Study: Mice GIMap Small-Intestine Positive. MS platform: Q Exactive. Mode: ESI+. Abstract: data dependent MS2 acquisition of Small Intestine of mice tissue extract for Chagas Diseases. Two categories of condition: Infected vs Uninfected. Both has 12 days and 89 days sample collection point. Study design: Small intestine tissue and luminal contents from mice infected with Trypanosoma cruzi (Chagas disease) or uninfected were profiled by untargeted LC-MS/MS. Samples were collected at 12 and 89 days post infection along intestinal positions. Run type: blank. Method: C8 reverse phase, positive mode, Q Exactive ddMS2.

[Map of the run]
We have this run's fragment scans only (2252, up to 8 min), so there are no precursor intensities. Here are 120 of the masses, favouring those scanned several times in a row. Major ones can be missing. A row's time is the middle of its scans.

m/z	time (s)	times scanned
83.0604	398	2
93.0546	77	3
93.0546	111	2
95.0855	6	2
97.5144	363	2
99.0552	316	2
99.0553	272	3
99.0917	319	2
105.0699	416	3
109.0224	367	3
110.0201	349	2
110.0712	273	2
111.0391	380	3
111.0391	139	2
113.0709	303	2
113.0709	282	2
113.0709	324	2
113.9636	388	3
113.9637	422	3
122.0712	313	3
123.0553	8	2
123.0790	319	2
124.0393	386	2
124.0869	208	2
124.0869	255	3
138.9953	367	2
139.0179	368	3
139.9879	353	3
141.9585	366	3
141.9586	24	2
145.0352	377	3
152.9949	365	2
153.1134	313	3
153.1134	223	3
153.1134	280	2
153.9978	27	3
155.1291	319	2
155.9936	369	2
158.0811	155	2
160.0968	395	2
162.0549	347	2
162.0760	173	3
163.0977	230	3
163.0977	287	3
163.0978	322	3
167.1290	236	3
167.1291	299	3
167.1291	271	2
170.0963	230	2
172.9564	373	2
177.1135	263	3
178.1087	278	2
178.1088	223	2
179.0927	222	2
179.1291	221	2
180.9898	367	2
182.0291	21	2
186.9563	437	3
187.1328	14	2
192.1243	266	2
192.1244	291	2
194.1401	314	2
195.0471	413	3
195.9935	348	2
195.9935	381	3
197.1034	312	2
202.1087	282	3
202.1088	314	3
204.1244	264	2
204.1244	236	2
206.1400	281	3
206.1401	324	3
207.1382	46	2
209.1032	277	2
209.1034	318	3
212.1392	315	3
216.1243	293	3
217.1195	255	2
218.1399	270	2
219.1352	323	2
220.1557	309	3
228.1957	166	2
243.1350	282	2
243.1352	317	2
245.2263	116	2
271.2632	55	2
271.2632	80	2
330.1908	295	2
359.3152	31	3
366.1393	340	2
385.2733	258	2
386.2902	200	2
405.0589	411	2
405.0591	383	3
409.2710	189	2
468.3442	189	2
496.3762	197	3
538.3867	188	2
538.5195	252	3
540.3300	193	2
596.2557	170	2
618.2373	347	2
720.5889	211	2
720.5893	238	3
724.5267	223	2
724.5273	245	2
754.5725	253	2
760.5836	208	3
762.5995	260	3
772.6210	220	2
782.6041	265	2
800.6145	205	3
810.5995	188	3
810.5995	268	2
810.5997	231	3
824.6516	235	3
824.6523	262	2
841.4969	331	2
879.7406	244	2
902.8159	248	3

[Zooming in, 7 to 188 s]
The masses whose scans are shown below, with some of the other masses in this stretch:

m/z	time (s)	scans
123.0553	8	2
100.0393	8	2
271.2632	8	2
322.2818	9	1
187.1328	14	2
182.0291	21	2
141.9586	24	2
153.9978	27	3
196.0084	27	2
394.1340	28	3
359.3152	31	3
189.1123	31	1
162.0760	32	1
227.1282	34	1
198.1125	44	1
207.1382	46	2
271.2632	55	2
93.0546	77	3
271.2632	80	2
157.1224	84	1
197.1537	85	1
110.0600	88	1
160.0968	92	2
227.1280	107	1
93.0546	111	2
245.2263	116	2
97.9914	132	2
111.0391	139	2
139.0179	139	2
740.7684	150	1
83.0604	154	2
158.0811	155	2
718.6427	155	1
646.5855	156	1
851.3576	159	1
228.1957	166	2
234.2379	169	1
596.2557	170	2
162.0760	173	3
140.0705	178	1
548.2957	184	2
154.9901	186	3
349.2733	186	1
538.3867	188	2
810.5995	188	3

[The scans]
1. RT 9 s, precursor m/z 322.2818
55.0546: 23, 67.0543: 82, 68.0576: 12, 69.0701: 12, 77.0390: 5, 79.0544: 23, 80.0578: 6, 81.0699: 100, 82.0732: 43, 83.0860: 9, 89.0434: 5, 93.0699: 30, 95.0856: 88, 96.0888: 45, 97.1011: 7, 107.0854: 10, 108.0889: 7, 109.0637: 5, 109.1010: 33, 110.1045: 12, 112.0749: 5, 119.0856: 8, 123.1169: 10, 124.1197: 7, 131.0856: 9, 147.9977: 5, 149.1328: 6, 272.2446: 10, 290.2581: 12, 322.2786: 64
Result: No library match. No formula scored well. Low-mass fragments fit 119.0856 C9H11+, 109.1010 C8H13+, 107.0854 C8H11+, 97.1011 C7H13+, 95.0856 C7H11+, 93.0699 C7H9+, 83.0860 C6H11+, 81.0699 C6H9+, 79.0544 C6H7+, 69.0701 C5H9+, 67.0543 C5H7+, 55.0546 C4H7+.

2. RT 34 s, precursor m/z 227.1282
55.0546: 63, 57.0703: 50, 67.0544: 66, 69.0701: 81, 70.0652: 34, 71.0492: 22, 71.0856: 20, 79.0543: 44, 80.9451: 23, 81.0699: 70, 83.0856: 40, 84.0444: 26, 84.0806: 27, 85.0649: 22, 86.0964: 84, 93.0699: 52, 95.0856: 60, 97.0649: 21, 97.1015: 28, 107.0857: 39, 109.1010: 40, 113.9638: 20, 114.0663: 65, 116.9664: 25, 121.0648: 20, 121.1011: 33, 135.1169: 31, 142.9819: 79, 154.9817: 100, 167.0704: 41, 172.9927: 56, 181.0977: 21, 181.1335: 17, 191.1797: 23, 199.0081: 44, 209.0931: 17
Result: Possibly a dimer of the ion at 114.0663. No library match. No formula scored well. Precursor loses C5H8O4 to 95.0856, C6H10O4 to 81.0699. Low-mass fragments fit 167.0704 C9H11O3+, 135.1169 C10H15+, 121.1011 C9H13+, 121.0648 C8H9O+, 109.1010 C8H13+, 107.0857 C8H11+, 97.1015 C7H13+, 97.0649 C6H9O+, 95.0856 C7H11+, 93.0699 C7H9+, 86.0964 C5H12N+, 85.0649 C5H9O+, 84.0806 C5H10N+, 83.0856 C6H11+, 81.0699 C6H9+, 79.0543 C6H7+, 71.0856 C5H11+, 71.0492 C4H7O+, 70.0652 C4H8N+, 69.0701 C5H9+, 67.0544 C5H7+, 57.0703 C4H9+, 55.0546 C4H7+. Often a marker: 86.0964 (leucine or isoleucine immonium), 84.0806 (lysine or pipecolate immonium), 70.0652 (proline immonium); isomers are possible.

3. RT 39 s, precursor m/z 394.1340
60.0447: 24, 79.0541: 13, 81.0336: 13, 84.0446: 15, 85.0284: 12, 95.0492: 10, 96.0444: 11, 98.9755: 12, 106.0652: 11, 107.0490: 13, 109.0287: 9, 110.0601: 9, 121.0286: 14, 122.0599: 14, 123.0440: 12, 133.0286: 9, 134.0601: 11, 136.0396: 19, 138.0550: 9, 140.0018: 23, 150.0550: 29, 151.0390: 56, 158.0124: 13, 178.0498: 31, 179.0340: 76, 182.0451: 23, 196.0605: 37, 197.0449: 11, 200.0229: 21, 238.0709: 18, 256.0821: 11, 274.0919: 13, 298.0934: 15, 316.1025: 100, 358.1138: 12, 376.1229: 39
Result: Tentatively CC(=O)NC1C(O)CC(O)(C(=O)O)OC1C(OC(C)=O)C(O)COC(C)=O or a related isomer (C15H23NO11, [M+H]+).
Candidates for C15H23NO11 [M+H]+, with the chance of each: CC(=O)NC1C(O)CC(O)(C(=O)O)OC1C(OC(C)=O)C(O)COC(C)=O (0.20); CC(=O)NC1C(O)CC(O)(C(=O)O)OC1C(O)C(COC(C)=O)OC(C)=O (0.14); CC(=O)NC(C(O)CC(=O)C(=O)O)C(O)C(OC(C)=O)C(O)COC(C)=O (0.06); CC(=O)NC(C(O)CC(=O)C(=O)O)C(O)C(O)C(COC(C)=O)OC(C)=O (0.04); other (0.56)
Fragment ions: 376.1229 = C15H22NO10+; 358.1138 = C15H20NO9+; 316.1025 = C13H18NO8+; 274.0919 = C11H16NO7+; 256.0821 = C11H14NO6+; 197.0449 = C9H9O5+; 196.0605 = C9H10NO4+; 182.0451 = C8H8NO4+; 179.0340 = C9H7O4+; 178.0498 = C9H8NO3+; 151.0390 = C8H7O3+; 150.0550 = C8H8NO2+; 138.0550 = C7H8NO2+; 136.0396 = C7H6NO2+; 134.0601 = C8H8NO+; 133.0286 = C8H5O2+; 123.0440 = C7H7O2+; 122.0599 = C7H8NO+; 121.0286 = C7H5O2+; 110.0601 = C6H8NO+; 109.0287 = C6H5O2+; 107.0490 = C7H7O+; 106.0652 = C7H8N+; 96.0444 = C5H6NO+; 95.0492 = C6H7O+; 85.0284 = C4H5O2+; 84.0446 = C4H6NO+; 81.0336 = C5H5O+; 79.0541 = C6H7+; 60.0447 = C2H6NO+

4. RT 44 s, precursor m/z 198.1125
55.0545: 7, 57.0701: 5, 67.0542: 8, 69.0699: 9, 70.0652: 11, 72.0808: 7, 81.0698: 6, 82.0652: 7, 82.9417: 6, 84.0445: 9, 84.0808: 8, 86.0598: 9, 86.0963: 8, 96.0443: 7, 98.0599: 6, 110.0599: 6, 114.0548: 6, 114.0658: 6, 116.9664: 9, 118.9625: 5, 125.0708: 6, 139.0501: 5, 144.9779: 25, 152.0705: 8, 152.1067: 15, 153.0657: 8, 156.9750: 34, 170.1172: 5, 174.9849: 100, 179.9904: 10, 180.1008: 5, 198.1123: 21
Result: Composition C10H16NO3+; not identified further. Some main peaks are unassigned, so the spectrum may be mixed.

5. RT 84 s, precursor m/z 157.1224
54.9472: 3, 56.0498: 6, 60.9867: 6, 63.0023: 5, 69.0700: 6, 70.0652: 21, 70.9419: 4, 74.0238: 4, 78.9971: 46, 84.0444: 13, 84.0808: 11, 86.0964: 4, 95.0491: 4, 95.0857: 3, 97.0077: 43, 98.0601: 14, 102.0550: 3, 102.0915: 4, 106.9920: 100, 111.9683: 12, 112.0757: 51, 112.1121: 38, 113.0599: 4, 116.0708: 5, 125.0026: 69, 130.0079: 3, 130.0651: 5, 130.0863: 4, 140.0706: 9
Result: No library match. No formula scored well. Low-mass fragments fit 112.1121 C7H14N+, 112.0757 C6H10NO+, 98.0601 C5H8NO+, 84.0808 C5H10N+, 84.0444 C4H6NO+, 69.0700 C5H9+.

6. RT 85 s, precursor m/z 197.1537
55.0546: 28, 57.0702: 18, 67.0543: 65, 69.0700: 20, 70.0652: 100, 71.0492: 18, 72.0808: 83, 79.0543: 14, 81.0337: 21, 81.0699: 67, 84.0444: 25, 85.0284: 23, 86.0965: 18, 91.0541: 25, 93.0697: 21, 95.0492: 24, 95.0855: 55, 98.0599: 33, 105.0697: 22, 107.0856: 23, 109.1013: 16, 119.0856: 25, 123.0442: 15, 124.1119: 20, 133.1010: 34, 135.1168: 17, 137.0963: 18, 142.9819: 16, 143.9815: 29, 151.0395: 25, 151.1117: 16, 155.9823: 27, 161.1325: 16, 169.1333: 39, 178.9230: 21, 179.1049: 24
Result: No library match. No formula scored well. Precursor loses 2 H2O to 161.1325, C2H6O to 151.1117. Low-mass fragments fit 169.1333 C9H17N2O+, 151.1117 C10H15O+, 137.0963 C9H13O+, 135.1168 C10H15+, 124.1119 C8H14N+, 109.1013 C8H13+, 107.0856 C8H11+, 95.0855 C7H11+, 95.0492 C6H7O+, 93.0697 C7H9+, 85.0284 C4H5O2+, 81.0699 C6H9+, 81.0337 C5H5O+, 79.0543 C6H7+, 71.0492 C4H7O+, 69.0700 C5H9+, 67.0543 C5H7+, 57.0702 C4H9+, 55.0546 C4H7+.

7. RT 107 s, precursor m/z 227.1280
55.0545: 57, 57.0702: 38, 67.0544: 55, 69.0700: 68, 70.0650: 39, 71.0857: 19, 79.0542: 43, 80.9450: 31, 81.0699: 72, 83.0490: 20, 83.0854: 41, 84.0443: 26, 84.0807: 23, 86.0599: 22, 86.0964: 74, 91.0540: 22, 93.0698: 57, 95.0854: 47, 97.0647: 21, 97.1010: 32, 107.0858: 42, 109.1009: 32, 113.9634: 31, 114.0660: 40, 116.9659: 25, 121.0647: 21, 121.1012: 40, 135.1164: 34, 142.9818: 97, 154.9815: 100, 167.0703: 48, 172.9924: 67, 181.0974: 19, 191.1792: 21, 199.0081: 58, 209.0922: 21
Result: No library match. No formula scored well. Precursor loses C5H8O4 to 95.0854, C6H10O4 to 81.0699. Low-mass fragments fit 167.0703 C9H11O3+, 135.1164 C10H15+, 121.1012 C9H13+, 121.0647 C8H9O+, 109.1009 C8H13+, 107.0858 C8H11+, 97.1010 C7H13+, 97.0647 C6H9O+, 95.0854 C7H11+, 93.0698 C7H9+, 91.0540 C7H7+, 86.0964 C5H12N+, 84.0807 C5H10N+, 83.0854 C6H11+, 83.0490 C5H7O+, 81.0699 C6H9+, 79.0542 C6H7+, 71.0857 C5H11+, 70.0650 C4H8N+, 69.0700 C5H9+, 67.0544 C5H7+, 57.0702 C4H9+, 55.0545 C4H7+. Often a marker: 91.0540 (benzyl or tropylium), 86.0964 (leucine or isoleucine immonium), 84.0807 (lysine or pipecolate immonium); isomers are possible.

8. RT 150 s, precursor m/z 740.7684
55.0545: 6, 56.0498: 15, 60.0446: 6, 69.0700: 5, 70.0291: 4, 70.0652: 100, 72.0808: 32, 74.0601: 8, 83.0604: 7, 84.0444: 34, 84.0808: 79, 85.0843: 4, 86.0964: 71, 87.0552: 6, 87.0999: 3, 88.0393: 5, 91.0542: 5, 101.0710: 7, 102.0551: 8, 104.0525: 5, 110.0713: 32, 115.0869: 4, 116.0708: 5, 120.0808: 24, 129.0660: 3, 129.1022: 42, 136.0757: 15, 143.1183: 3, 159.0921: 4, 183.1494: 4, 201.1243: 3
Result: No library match. No formula scored well. Low-mass fragments fit 136.0757 C8H10NO+, 129.1022 C6H13N2O+, 120.0808 C8H10N+, 116.0708 C5H10NO2+, 110.0713 C5H8N3+, 102.0551 C4H8NO2+, 101.0710 C4H9N2O+, 87.0552 C3H7N2O+, 86.0964 C5H12N+, 84.0808 C5H10N+, 84.0444 C4H6NO+, 83.0604 C4H7N2+, 74.0601 C3H8NO+, 72.0808 C4H10N+, 70.0652 C4H8N+, 69.0700 C5H9+, 60.0446 C2H6NO+, 56.0498 C3H6N+, 55.0545 C4H7+. Often a marker: 136.0757 (tyrosine immonium), 120.0808 (phenylalanine immonium), 110.0713 (histidine immonium); isomers are possible.

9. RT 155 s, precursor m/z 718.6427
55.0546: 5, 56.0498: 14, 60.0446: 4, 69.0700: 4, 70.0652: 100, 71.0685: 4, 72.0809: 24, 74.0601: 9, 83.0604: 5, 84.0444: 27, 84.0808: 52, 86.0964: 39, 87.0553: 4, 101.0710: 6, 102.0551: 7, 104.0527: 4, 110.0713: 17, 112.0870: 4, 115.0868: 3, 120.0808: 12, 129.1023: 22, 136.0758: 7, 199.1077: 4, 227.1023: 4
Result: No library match. No formula scored well. Low-mass fragments fit 136.0758 C8H10NO+, 129.1023 C6H13N2O+, 120.0808 C8H10N+, 110.0713 C5H8N3+, 102.0551 C4H8NO2+, 101.0710 C4H9N2O+, 86.0964 C5H12N+, 84.0808 C5H10N+, 84.0444 C4H6NO+, 83.0604 C4H7N2+, 74.0601 C3H8NO+, 72.0809 C4H10N+, 70.0652 C4H8N+, 56.0498 C3H6N+. Often a marker: 110.0713 (histidine immonium), 86.0964 (leucine or isoleucine immonium), 84.0808 (lysine or pipecolate immonium); isomers are possible.

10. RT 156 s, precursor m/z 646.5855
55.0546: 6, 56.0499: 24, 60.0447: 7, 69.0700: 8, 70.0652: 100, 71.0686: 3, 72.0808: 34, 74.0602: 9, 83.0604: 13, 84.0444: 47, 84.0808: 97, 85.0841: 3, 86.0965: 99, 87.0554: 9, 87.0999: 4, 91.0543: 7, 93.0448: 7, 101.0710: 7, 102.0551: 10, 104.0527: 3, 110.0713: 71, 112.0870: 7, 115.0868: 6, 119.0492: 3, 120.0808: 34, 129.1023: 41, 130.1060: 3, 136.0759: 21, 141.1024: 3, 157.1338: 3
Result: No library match. No formula scored well. Low-mass fragments fit 136.0759 C8H10NO+, 129.1023 C6H13N2O+, 120.0808 C8H10N+, 115.0868 C5H11N2O+, 112.0870 C5H10N3+, 110.0713 C5H8N3+, 102.0551 C4H8NO2+, 101.0710 C4H9N2O+, 93.0448 C5H5N2+, 91.0543 C7H7+, 87.0554 C3H7N2O+, 86.0965 C5H12N+, 84.0808 C5H10N+, 84.0444 C4H6NO+, 83.0604 C4H7N2+, 74.0602 C3H8NO+, 72.0808 C4H10N+, 70.0652 C4H8N+, 69.0700 C5H9+, 60.0447 C2H6NO+, 56.0499 C3H6N+, 55.0546 C4H7+. Often a marker: 136.0759 (tyrosine immonium), 120.0808 (phenylalanine immonium), 110.0713 (histidine immonium); isomers are possible.

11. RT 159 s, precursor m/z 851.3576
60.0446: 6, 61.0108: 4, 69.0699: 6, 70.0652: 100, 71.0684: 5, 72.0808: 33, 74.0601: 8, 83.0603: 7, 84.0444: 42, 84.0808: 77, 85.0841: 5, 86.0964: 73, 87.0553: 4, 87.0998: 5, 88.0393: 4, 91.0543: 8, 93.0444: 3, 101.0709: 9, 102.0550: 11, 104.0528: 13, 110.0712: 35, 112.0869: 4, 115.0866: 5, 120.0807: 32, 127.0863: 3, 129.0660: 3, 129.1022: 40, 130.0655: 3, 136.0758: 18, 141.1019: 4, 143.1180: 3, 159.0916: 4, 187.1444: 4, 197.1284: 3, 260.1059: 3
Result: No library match. No formula scored well. Low-mass fragments fit 136.0758 C8H10NO+, 129.1022 C6H13N2O+, 120.0807 C8H10N+, 115.0866 C5H11N2O+, 110.0712 C5H8N3+, 102.0550 C4H8NO2+, 101.0709 C4H9N2O+, 91.0543 C7H7+, 86.0964 C5H12N+, 84.0808 C5H10N+, 84.0444 C4H6NO+, 83.0603 C4H7N2+, 74.0601 C3H8NO+, 72.0808 C4H10N+, 70.0652 C4H8N+, 69.0699 C5H9+, 60.0446 C2H6NO+. Often a marker: 136.0758 (tyrosine immonium), 120.0807 (phenylalanine immonium), 110.0712 (histidine immonium); isomers are possible.

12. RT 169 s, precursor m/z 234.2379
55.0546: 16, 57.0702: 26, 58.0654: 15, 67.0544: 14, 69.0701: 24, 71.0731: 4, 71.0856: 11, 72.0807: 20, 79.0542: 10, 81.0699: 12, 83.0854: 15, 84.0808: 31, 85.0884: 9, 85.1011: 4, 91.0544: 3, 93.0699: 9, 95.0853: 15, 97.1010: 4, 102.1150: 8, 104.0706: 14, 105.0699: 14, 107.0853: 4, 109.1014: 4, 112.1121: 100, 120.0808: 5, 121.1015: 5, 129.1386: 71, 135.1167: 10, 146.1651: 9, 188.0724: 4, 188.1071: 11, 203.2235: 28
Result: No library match. No formula scored well.

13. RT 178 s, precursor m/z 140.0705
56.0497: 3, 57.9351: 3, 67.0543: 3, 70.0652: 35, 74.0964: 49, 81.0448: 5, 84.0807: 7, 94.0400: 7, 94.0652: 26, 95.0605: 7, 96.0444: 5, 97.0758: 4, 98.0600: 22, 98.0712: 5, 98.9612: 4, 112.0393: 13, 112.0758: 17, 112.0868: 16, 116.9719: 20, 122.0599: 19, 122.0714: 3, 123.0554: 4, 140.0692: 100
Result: Composition C7H10NO2+; not identified further.
Fragment ions: 140.0692 = precursor; 122.0599 = C7H8NO+; 112.0758 = C6H10NO+; 112.0393 = C5H6NO2+; 98.0600 = C5H8NO+; 96.0444 = C5H6NO+; 94.0652 = C6H8N+; 84.0807 = C5H10N+; 70.0652 = C4H8N+; 67.0543 = C5H7+; 56.0497 = C3H6N+

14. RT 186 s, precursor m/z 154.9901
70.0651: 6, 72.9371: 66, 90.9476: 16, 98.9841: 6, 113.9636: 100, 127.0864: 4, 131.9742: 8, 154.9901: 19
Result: Reads as inorganic or metal-containing ion.

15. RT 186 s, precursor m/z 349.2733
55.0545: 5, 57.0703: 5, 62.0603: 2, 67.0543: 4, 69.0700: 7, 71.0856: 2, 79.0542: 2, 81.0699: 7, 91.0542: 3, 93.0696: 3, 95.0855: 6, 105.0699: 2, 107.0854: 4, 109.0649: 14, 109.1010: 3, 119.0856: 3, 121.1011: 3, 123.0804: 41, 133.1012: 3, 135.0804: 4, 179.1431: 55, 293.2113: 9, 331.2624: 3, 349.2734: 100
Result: Tentatively 12,15-Epoxy-13,14-dimethyleicosa-10,12,14-trienoic acid, CCCCCc1oc(C=CCCCCCCCCC(=O)O)c(C)c1C or a related isomer (C22H36O3, [M+H]+). Class: Fatty Acyls.
Fragment ions: 349.2734 = precursor; 331.2624 = C22H35O2+; 293.2113 = C18H29O3+; 179.1431 = C12H19O+; 135.0804 = C9H11O+; 133.1012 = C10H13+; 123.0804 = C8H11O+; 121.1011 = C9H13+; 119.0856 = C9H11+; 109.1010 = C8H13+; 109.0649 = C7H9O+; 107.0854 = C8H11+; 95.0855 = C7H11+; 93.0696 = C7H9+; 91.0542 = C7H7+; 81.0699 = C6H9+; 79.0542 = C6H7+; 71.0856 = C5H11+; 69.0700 = C5H9+; 67.0543 = C5H7+; 57.0703 = C4H9+; 55.0545 = C4H7+

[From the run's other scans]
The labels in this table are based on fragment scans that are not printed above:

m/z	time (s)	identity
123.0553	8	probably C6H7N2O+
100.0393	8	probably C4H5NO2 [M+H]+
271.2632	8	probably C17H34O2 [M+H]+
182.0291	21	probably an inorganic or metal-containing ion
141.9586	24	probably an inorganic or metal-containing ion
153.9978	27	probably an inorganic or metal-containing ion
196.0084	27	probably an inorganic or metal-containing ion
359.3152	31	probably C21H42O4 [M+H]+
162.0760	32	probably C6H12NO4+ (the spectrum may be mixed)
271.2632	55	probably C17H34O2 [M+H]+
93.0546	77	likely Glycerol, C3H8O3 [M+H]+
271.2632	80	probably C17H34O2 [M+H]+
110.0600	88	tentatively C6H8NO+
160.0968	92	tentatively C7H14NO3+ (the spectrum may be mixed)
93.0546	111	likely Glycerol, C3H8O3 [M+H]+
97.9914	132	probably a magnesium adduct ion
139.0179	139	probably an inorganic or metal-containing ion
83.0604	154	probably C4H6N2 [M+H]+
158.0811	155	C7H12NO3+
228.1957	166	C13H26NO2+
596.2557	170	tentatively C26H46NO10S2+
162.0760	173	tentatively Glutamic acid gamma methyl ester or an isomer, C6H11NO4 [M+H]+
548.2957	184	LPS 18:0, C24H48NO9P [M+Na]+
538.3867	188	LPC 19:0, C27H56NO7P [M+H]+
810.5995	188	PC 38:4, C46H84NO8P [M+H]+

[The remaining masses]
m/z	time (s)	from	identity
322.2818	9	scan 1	unassigned
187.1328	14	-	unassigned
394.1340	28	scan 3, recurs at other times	tentatively CC(=O)NC1C(O)CC(O)(C(=O)O)OC1C(OC(C)=O)C(O)COC(C)=O or an isomer, C15H23NO11 [M+H]+ (perhaps background, or a peak's tail)
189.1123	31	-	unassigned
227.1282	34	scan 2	unassigned
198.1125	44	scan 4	probably C10H16NO3+ (the spectrum may be mixed)
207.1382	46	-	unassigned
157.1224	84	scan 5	unassigned
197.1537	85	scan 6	unassigned
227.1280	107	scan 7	unassigned
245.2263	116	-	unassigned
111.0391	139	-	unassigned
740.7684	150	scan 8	unassigned
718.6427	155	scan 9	unassigned
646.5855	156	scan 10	unassigned
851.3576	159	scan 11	unassigned
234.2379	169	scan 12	unassigned
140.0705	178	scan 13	C7H10NO2+
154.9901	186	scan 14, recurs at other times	probably an inorganic or metal-containing ion (perhaps background, or a peak's tail)
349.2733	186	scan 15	tentatively 12,15-Epoxy-13,14-dimethyleicosa-10,12,14-trienoic acid or an isomer, C22H36O3 [M+H]+